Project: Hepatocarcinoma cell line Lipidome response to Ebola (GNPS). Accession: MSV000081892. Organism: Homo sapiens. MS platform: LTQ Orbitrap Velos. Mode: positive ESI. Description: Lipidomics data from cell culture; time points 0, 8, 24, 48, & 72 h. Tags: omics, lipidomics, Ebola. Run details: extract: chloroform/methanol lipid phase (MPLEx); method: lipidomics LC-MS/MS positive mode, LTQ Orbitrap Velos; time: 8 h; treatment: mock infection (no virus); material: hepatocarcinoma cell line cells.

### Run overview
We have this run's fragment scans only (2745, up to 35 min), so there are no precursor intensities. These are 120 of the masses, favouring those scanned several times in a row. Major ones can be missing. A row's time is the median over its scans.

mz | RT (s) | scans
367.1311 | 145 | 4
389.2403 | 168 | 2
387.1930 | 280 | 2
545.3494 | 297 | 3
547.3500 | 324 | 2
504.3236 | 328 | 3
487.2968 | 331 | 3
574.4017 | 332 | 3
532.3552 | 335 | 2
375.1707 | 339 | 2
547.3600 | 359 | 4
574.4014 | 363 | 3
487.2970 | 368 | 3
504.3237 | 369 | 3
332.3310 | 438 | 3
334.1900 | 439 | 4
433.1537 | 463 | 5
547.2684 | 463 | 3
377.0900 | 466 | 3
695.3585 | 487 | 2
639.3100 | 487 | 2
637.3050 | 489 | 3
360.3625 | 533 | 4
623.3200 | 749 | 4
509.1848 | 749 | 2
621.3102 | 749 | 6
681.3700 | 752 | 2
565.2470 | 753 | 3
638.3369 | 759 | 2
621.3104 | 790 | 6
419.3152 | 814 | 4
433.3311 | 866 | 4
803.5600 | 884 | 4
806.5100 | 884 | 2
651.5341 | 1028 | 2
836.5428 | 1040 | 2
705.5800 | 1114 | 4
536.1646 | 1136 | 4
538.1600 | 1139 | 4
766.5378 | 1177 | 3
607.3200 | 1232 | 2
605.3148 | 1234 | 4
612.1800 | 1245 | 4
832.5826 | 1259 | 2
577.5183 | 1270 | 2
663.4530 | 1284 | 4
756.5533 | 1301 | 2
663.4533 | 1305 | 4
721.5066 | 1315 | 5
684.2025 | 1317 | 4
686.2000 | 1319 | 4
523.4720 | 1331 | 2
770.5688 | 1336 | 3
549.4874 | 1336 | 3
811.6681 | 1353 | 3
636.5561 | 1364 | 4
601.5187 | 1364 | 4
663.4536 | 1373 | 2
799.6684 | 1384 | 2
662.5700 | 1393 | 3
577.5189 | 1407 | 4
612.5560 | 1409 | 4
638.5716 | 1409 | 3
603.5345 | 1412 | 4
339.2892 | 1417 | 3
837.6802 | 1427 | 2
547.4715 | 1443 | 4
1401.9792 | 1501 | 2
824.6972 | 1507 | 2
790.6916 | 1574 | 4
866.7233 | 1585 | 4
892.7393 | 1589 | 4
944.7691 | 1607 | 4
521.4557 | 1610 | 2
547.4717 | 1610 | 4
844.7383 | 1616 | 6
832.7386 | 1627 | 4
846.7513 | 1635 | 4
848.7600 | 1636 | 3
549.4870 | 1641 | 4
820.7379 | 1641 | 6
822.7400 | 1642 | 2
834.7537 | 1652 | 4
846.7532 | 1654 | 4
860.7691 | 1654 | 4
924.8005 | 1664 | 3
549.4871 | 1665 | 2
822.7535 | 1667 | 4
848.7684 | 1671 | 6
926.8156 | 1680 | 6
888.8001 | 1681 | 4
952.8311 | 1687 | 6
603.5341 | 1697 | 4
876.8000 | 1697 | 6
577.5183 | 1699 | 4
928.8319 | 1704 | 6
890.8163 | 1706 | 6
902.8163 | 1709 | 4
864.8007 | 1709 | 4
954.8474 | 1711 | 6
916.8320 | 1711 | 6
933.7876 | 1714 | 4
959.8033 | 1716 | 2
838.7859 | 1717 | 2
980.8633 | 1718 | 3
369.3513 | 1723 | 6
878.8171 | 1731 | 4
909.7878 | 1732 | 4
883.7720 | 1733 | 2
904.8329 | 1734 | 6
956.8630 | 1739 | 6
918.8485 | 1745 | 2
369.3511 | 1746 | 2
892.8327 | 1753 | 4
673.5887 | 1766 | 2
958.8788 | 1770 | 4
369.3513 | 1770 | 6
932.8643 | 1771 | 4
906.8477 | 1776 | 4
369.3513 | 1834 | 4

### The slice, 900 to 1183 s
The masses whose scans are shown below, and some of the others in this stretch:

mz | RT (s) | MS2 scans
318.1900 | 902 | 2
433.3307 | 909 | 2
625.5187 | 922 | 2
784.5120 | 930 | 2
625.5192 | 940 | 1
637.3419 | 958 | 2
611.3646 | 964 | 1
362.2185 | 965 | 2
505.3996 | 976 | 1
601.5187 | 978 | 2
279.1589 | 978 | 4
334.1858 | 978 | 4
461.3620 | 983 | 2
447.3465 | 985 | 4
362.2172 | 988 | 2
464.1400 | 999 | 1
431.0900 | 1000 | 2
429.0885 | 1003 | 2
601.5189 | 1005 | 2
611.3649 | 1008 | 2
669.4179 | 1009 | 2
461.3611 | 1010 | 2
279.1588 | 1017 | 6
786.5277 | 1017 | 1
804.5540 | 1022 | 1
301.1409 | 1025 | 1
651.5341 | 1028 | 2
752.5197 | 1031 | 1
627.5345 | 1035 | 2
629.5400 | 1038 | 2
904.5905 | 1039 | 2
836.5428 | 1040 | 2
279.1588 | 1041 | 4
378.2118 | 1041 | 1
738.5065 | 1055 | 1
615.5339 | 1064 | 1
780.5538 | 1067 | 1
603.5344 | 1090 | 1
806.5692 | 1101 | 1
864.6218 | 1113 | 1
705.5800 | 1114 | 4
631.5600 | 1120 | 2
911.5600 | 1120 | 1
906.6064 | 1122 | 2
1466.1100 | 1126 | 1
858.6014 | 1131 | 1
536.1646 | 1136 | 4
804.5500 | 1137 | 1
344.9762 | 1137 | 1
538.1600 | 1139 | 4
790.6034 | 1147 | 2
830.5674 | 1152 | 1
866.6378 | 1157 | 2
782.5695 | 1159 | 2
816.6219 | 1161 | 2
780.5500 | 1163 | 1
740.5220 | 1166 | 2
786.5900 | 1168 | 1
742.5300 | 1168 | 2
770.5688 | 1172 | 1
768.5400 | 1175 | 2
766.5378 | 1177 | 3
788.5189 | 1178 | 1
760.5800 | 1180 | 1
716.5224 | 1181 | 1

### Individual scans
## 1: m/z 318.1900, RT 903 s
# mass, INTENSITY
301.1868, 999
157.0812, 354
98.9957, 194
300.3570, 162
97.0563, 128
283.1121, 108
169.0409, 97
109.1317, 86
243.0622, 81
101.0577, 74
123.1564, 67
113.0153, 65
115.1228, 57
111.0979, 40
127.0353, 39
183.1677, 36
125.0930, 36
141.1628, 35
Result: The ion is C15H28NO6+. This scan alone may not settle the call.

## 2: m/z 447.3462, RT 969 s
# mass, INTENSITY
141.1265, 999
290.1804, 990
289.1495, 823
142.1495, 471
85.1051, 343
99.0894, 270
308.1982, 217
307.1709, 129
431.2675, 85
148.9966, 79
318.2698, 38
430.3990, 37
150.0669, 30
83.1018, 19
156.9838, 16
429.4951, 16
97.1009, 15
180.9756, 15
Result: Tentative composition C28H47O4+. This scan alone may not settle the call. Much of the strong signal is not assigned to this ion.

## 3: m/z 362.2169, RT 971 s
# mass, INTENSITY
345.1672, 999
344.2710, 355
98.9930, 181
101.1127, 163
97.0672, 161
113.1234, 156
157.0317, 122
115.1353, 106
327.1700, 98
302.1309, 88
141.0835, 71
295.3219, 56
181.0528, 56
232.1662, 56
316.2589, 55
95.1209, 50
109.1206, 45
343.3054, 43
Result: The ion is C17H32NO7+. This scan alone may not settle the call. Much of the strong signal is not assigned to this ion.

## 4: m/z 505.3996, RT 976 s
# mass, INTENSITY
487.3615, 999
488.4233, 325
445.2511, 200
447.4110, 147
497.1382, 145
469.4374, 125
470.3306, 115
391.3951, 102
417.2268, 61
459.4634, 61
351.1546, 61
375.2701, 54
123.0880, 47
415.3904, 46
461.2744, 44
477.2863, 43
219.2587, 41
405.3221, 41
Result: The ion is C30H53N2O4+. This scan alone may not settle the call.

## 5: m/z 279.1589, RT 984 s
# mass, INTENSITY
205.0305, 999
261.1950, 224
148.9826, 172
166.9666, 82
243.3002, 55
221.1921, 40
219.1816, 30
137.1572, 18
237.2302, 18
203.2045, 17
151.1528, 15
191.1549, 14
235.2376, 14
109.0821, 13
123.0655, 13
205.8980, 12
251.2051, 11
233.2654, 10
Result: The ion is C16H23O4+. This scan alone may not settle the call. Much of the strong signal is not assigned to this ion.

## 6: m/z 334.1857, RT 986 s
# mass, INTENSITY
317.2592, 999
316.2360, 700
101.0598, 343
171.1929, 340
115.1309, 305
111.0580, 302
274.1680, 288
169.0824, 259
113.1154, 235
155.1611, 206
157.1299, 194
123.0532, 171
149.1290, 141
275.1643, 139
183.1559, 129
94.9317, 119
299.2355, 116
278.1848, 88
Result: Low-mass fragments fit 149.1290 C6H17N2O2+, 101.0598 C5H9O2+. Formula: undetermined. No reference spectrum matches.

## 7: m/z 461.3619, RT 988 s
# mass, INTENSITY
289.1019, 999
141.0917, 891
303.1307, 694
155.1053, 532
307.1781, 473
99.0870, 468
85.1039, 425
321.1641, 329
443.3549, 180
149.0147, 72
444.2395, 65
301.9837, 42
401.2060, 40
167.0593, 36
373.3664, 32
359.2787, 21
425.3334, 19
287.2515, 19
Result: Tentative composition C29H49O4+. Much of the strong signal is not assigned to this ion.

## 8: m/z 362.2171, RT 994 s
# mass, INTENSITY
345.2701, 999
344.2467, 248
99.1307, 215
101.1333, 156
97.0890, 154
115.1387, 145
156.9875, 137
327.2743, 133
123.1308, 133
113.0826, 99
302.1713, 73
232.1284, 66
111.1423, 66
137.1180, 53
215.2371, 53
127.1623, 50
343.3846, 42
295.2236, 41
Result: Tentative composition C17H32NO7+. This scan alone may not settle the call. Much of the strong signal is not assigned to this ion.

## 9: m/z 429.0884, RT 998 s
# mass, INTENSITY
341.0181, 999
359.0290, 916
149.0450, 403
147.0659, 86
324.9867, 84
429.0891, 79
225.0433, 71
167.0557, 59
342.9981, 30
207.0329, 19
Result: Likely siloxane background ion. (p = 0.95)

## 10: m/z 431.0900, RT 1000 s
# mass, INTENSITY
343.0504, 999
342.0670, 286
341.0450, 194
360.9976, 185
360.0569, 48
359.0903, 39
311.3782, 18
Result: Candidate ion formulas, none certain: C20H19N2O7S+ 0.55. Top candidate: [M+H]+ of C20H18N2O7S. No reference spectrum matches.

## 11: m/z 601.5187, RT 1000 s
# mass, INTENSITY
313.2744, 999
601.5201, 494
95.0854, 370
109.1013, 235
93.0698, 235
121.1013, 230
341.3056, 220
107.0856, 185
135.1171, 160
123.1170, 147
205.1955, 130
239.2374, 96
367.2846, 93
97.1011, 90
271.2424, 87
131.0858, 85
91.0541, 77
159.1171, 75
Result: Tentative composition C39H69O4+.
Annotated peaks: m/z 601.5201 C39H69O4+ precursor | m/z 367.2846 C22H39O4+ | m/z 341.3056 C21H41O3+ | m/z 313.2744 C19H37O3+ | m/z 271.2424 C20H31+ | m/z 239.2374 C16H31O+ | m/z 205.1955 C15H25+ | m/z 159.1171 C12H15+ | m/z 135.1171 C10H15+ | m/z 131.0858 C10H11+ | m/z 123.1170 C9H15+ | m/z 121.1013 C9H13+ | m/z 109.1013 C8H13+ | m/z 107.0856 C8H11+ | m/z 97.1011 C7H13+ | m/z 95.0854 C7H11+ | m/z 93.0698 C7H9+ | m/z 91.0541 C7H7+

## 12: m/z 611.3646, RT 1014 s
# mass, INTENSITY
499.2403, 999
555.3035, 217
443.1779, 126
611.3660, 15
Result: Tentative composition C40H52O3P+. (p = 0.66). Likely class: Benzene and substituted derivatives.
Annotated peaks: m/z 611.3660 C40H52O3P+ precursor | m/z 555.3035 C36H44O3P+ | m/z 499.2403 C32H36O3P+ | m/z 443.1779 C28H28O3P+
Structure candidates for C40H51O3P [M+H]+, most likely first: CC(C)(C)c1ccc(OP(Oc2ccc(-c3ccccc3)cc2)Oc2ccc(C(C)(C)C)cc2C(C)(C)C)c(C(C)(C)C)c1 (in silico) (0.10) | none of these (0.90)

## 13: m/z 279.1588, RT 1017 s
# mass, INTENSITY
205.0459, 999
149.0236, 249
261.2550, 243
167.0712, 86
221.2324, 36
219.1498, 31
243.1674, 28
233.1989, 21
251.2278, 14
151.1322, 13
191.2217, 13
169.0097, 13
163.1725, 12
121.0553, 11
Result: Tentative composition C16H23O4+. Much of the strong signal is not assigned to this ion.

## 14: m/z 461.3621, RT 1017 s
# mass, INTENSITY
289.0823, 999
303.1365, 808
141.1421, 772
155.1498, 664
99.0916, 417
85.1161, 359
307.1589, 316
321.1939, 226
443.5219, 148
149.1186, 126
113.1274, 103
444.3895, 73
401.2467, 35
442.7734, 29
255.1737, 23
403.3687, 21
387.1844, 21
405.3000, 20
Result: Tentative composition C29H49O4+. This scan alone may not settle the call. Much of the strong signal is not assigned to this ion.

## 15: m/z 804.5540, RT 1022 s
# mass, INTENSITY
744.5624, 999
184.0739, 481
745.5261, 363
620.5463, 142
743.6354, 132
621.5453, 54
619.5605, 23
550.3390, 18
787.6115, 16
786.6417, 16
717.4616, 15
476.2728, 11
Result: The ion is C46H79NO8P+. This scan alone may not settle the call.

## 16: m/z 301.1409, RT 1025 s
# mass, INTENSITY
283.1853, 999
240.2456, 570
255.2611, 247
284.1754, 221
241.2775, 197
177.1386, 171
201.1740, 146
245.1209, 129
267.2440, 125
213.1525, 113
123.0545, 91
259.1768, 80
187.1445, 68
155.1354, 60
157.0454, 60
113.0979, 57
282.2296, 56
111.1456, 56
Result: The ion is C16H22NaO4+. This ion alone may not settle the call. Much of the strong signal is not assigned to this ion.

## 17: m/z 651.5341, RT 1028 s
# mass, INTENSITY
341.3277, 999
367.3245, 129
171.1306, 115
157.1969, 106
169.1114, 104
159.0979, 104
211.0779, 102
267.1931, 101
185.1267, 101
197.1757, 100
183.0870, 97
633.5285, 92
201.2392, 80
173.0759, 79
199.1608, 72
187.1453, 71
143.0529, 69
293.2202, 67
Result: The ion is C43H71O4+. This scan alone may not settle the call. Much of the strong signal is not assigned to this ion.

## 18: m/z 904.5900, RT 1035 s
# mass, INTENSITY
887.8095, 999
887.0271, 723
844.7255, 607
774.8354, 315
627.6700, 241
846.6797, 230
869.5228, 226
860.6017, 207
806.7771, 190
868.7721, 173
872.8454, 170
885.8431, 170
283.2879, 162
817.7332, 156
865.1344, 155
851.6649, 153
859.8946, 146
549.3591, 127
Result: Tentative composition C47H87NO13P+. Much of the strong signal is not assigned to this ion.

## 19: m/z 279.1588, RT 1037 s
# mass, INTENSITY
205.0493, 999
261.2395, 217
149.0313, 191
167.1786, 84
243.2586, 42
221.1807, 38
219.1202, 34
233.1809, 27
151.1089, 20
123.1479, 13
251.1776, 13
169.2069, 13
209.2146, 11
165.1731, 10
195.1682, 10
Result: The ion is C16H23O4+. This scan alone may not settle the call. Much of the strong signal is not assigned to this ion.

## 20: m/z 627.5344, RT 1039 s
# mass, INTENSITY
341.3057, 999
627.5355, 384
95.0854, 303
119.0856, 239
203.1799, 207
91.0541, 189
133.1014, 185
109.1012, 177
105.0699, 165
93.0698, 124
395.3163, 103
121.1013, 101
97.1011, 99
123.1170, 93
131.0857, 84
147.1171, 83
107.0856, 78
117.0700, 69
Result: Tentative composition C41H71O4+.
Annotated peaks: m/z 627.5355 C41H71O4+ precursor | m/z 395.3163 C24H43O4+ | m/z 341.3057 C21H41O3+ | m/z 203.1799 C15H23+ | m/z 147.1171 C11H15+ | m/z 133.1014 C10H13+ | m/z 131.0857 C10H11+ | m/z 123.1170 C9H15+ | m/z 121.1013 C9H13+ | m/z 119.0856 C9H11+ | m/z 117.0700 C9H9+ | m/z 109.1012 C8H13+ | m/z 107.0856 C8H11+ | m/z 105.0699 C8H9+ | m/z 97.1011 C7H13+ | m/z 95.0854 C7H11+ | m/z 93.0698 C7H9+ | m/z 91.0541 C7H7+

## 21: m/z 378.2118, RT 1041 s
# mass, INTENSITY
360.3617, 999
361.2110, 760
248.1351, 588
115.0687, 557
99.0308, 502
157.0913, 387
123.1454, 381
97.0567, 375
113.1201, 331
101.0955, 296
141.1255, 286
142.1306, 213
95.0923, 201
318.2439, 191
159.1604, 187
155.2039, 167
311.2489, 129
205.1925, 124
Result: Low-mass fragments fit 159.1604 C7H19N4+. Formula: undetermined. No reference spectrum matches.

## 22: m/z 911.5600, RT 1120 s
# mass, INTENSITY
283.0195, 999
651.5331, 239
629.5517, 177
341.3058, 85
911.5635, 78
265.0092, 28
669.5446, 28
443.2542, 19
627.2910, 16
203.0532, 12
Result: Lipid PI 38:3 (C47H85O13P, [M+Na]+); chains and positions are not fixed. (p = 0.96).
Annotated peaks: m/z 911.5635 C47H85NaO13P+ precursor | m/z 629.5517 C41H73O4+ | m/z 341.3058 C21H41O3+ | m/z 283.0195 C6H13NaO9P+

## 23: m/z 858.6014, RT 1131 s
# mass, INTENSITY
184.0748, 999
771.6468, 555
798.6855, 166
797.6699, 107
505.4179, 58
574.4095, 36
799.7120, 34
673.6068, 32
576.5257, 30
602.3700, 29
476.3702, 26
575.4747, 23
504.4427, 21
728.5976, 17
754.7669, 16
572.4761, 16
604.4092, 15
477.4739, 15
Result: PC 42:8, C50H84NO8P, [M+H]+; phosphatidylcholine by its class-specific fragments.

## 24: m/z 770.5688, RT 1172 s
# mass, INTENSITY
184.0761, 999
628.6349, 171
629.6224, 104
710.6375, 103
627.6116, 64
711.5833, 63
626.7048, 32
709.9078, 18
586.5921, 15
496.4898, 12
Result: Tentative composition C43H81NO8P+.
Annotated peaks: m/z 184.0761 C12H10NO+

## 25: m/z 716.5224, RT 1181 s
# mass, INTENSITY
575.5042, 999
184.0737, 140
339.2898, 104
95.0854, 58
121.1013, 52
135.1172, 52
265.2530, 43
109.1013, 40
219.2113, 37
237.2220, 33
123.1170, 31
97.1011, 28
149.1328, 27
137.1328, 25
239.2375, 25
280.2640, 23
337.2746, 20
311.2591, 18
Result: The ion is C39H75NO8P+. (p = 1.00). Likely class: Glycerophospholipids.
Annotated peaks: m/z 575.5042 C37H67O4+ | m/z 339.2898 C21H39O3+ | m/z 265.2530 C18H33O+ | m/z 184.0737 C5H15NO4P+ | m/z 135.1172 C10H15+ | m/z 121.1013 C9H13+ | m/z 109.1013 C8H13+ | m/z 95.0854 C7H11+

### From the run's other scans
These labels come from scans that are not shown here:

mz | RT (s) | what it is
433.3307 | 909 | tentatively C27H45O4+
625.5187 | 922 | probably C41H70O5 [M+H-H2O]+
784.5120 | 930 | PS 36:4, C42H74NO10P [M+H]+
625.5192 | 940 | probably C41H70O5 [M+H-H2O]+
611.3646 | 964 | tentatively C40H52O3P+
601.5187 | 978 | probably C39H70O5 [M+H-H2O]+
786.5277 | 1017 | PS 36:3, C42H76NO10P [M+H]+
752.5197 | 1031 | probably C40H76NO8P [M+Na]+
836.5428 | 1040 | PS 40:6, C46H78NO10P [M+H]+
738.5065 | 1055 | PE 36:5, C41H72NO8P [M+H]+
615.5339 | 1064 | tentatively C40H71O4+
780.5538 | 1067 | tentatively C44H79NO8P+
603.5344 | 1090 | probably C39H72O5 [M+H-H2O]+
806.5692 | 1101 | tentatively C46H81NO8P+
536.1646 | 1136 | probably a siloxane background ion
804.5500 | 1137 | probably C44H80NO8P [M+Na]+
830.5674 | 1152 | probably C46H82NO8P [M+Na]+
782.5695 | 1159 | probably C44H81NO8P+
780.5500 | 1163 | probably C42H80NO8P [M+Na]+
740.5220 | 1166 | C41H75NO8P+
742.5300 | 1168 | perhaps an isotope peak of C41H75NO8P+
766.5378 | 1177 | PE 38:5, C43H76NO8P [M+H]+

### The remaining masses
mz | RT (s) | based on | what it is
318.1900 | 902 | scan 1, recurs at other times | probably C15H28NO6+ (perhaps background, or a peak's tail)
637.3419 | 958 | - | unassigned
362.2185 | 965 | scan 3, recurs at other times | probably C17H32NO7+ (the spectrum may be mixed) (perhaps background, or a peak's tail)
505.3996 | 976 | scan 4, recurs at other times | probably C30H53N2O4+ (perhaps background, or a peak's tail)
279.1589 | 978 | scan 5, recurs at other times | probably C16H23O4+ (the spectrum may be mixed) (perhaps background, or a peak's tail)
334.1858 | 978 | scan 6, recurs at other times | unassigned (perhaps background, or a peak's tail)
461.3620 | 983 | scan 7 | tentatively C29H49O4+ (the spectrum may be mixed)
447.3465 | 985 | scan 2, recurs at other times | tentatively C28H47O4+ (the spectrum may be mixed) (perhaps background, or a peak's tail)
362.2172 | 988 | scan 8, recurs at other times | tentatively C17H32NO7+ (the spectrum may be mixed) (perhaps background, or a peak's tail)
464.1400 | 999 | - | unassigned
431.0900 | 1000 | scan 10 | unassigned
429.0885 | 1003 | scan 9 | probably a siloxane background ion
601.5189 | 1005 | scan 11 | tentatively C39H69O4+
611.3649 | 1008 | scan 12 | tentatively C40H52O3P+
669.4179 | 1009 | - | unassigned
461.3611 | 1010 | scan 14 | tentatively C29H49O4+ (the spectrum may be mixed)
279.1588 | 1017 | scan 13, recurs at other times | tentatively C16H23O4+ (the spectrum may be mixed) (perhaps background, or a peak's tail)
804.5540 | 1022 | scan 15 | probably C46H79NO8P+
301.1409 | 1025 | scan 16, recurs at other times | probably C16H22NaO4+ (the spectrum may be mixed) (perhaps background, or a peak's tail)
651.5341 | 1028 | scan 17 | probably C43H71O4+ (the spectrum may be mixed)
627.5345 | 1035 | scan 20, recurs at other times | tentatively C41H71O4+ (perhaps background, or a peak's tail)
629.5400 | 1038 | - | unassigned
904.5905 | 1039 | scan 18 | tentatively C47H87NO13P+ (the spectrum may be mixed)
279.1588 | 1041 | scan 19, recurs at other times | probably C16H23O4+ (the spectrum may be mixed) (perhaps background, or a peak's tail)
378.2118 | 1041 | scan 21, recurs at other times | unassigned (perhaps background, or a peak's tail)
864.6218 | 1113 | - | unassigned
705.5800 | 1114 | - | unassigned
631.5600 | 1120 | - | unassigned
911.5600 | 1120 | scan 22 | PI 38:3, C47H85O13P [M+Na]+
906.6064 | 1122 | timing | probably [M+NH4]+ of the molecule that gives 911.5600 (PI 38:3)
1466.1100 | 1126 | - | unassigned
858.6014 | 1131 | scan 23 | PC 42:8, C50H84NO8P [M+H]+
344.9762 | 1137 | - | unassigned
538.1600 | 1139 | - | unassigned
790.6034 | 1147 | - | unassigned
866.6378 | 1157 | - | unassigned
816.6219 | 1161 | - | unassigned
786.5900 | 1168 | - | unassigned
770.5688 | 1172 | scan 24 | tentatively C43H81NO8P+
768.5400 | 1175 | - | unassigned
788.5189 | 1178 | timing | probably [M+Na]+ of the molecule that gives 766.5378 (PE 38:5)
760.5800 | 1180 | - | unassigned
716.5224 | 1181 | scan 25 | C39H75NO8P+

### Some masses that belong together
- At 1120 s, 2 masses probably come from one molecule, PI 38:3 (C47H85O13P): 911.5600 [M+Na]+ and 906.6064 [M+NH4]+.
- At 1177 s, 2 masses probably come from one molecule, PE 38:5 (C43H76NO8P): 766.5378 [M+H]+ and 788.5189 [M+Na]+.